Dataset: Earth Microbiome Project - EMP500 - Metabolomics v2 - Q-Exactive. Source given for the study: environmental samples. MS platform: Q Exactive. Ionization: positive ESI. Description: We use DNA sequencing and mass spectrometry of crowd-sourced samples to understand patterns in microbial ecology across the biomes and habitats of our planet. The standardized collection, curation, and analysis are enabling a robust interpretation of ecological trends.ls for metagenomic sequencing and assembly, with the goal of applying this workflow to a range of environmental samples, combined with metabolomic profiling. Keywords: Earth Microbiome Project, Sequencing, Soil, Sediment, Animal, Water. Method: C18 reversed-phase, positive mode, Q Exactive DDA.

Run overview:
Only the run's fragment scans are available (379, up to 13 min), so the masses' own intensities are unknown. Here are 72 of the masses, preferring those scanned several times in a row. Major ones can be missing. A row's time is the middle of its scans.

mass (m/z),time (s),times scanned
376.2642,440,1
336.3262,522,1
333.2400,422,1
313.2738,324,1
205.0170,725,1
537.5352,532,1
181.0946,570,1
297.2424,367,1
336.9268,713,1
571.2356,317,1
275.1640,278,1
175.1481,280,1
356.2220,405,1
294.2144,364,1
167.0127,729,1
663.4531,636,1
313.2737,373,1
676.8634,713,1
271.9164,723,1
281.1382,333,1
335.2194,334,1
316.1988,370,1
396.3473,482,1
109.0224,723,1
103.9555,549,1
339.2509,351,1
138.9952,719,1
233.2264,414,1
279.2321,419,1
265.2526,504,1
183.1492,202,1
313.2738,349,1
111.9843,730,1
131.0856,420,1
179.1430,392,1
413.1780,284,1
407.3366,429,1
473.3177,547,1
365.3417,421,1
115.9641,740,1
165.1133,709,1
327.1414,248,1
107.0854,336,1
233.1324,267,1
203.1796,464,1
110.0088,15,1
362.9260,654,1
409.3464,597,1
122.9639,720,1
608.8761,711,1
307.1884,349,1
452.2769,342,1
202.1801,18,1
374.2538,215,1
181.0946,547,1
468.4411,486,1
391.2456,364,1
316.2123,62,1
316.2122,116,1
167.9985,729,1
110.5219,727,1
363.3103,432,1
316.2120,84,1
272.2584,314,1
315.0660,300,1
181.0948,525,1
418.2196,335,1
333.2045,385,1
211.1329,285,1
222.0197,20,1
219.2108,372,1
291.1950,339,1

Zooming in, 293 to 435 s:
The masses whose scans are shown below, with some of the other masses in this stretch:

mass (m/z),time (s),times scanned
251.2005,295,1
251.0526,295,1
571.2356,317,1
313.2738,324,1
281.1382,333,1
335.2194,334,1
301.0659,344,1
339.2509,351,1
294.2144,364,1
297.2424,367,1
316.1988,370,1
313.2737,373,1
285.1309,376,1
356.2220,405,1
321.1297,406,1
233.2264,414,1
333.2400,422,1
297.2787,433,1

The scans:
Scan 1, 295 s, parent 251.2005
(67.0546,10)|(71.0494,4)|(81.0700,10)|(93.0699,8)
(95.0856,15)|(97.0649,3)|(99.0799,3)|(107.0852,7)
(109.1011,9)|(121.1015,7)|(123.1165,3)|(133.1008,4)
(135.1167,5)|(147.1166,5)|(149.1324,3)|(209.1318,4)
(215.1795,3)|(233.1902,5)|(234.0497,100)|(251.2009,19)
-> Composition C16H27O2+; not identified further. Some main peaks are unassigned, so the spectrum may be mixed.

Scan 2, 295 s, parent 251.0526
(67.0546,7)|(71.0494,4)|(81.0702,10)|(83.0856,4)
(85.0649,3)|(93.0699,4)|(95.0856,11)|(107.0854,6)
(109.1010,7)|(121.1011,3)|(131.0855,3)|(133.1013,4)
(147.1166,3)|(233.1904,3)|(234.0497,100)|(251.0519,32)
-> Best ion formula, uncertain: C10H12NaO6+.

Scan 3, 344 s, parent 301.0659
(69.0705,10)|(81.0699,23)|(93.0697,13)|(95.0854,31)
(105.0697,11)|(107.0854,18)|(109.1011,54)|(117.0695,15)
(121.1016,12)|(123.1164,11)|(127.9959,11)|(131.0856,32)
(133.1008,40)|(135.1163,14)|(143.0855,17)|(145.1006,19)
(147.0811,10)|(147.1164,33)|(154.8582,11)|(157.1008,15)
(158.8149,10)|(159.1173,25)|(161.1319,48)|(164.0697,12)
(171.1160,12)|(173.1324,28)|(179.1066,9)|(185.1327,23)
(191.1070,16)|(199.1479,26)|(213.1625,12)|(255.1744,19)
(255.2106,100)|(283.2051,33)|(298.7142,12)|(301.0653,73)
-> Low-mass fragments fit 143.0855 C11H11+, 133.1008 C10H13+, 131.0856 C10H11+, 95.0854 C7H11+, 81.0699 C6H9+.

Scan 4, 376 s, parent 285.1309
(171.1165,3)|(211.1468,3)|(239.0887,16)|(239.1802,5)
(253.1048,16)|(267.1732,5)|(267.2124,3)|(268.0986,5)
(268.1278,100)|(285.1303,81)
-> Best ion formula, uncertain: C18H21OS+.

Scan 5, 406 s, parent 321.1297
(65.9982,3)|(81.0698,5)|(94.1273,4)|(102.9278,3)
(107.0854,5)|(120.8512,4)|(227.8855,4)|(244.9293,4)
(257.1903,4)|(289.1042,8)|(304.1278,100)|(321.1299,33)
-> Candidate ion formulas, none certain: C21H21OS+ 0.11. Low-mass fragments fit 107.0854 C8H11+, 81.0698 C6H9+.

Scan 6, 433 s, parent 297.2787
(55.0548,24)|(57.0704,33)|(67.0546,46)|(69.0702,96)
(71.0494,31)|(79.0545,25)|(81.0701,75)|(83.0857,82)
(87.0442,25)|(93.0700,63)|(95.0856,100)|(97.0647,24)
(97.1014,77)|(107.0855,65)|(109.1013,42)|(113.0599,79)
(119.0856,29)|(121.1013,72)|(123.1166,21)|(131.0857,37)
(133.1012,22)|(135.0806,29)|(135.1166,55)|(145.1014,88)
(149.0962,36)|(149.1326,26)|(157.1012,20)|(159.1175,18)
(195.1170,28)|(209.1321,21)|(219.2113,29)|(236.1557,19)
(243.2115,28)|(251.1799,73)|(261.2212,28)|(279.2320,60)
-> A weak lead: FA 19:1, C19H36O2, [M+H]+.

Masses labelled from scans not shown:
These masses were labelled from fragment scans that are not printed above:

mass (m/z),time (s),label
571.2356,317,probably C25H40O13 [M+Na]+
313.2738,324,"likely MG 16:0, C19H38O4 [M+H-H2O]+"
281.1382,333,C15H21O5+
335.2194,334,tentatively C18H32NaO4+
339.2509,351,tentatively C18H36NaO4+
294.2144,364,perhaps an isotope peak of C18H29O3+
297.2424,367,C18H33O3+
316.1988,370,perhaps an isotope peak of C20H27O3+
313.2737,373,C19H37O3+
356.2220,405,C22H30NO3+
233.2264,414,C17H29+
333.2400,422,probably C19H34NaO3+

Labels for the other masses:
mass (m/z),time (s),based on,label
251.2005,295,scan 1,probably C16H27O2+ (the spectrum may be mixed)
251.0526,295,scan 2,tentatively C10H12NaO6+
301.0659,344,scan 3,unassigned
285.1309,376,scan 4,tentatively C18H21OS+
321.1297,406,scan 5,unassigned
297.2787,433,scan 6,"tentatively FA 19:1, C19H36O2 [M+H]+"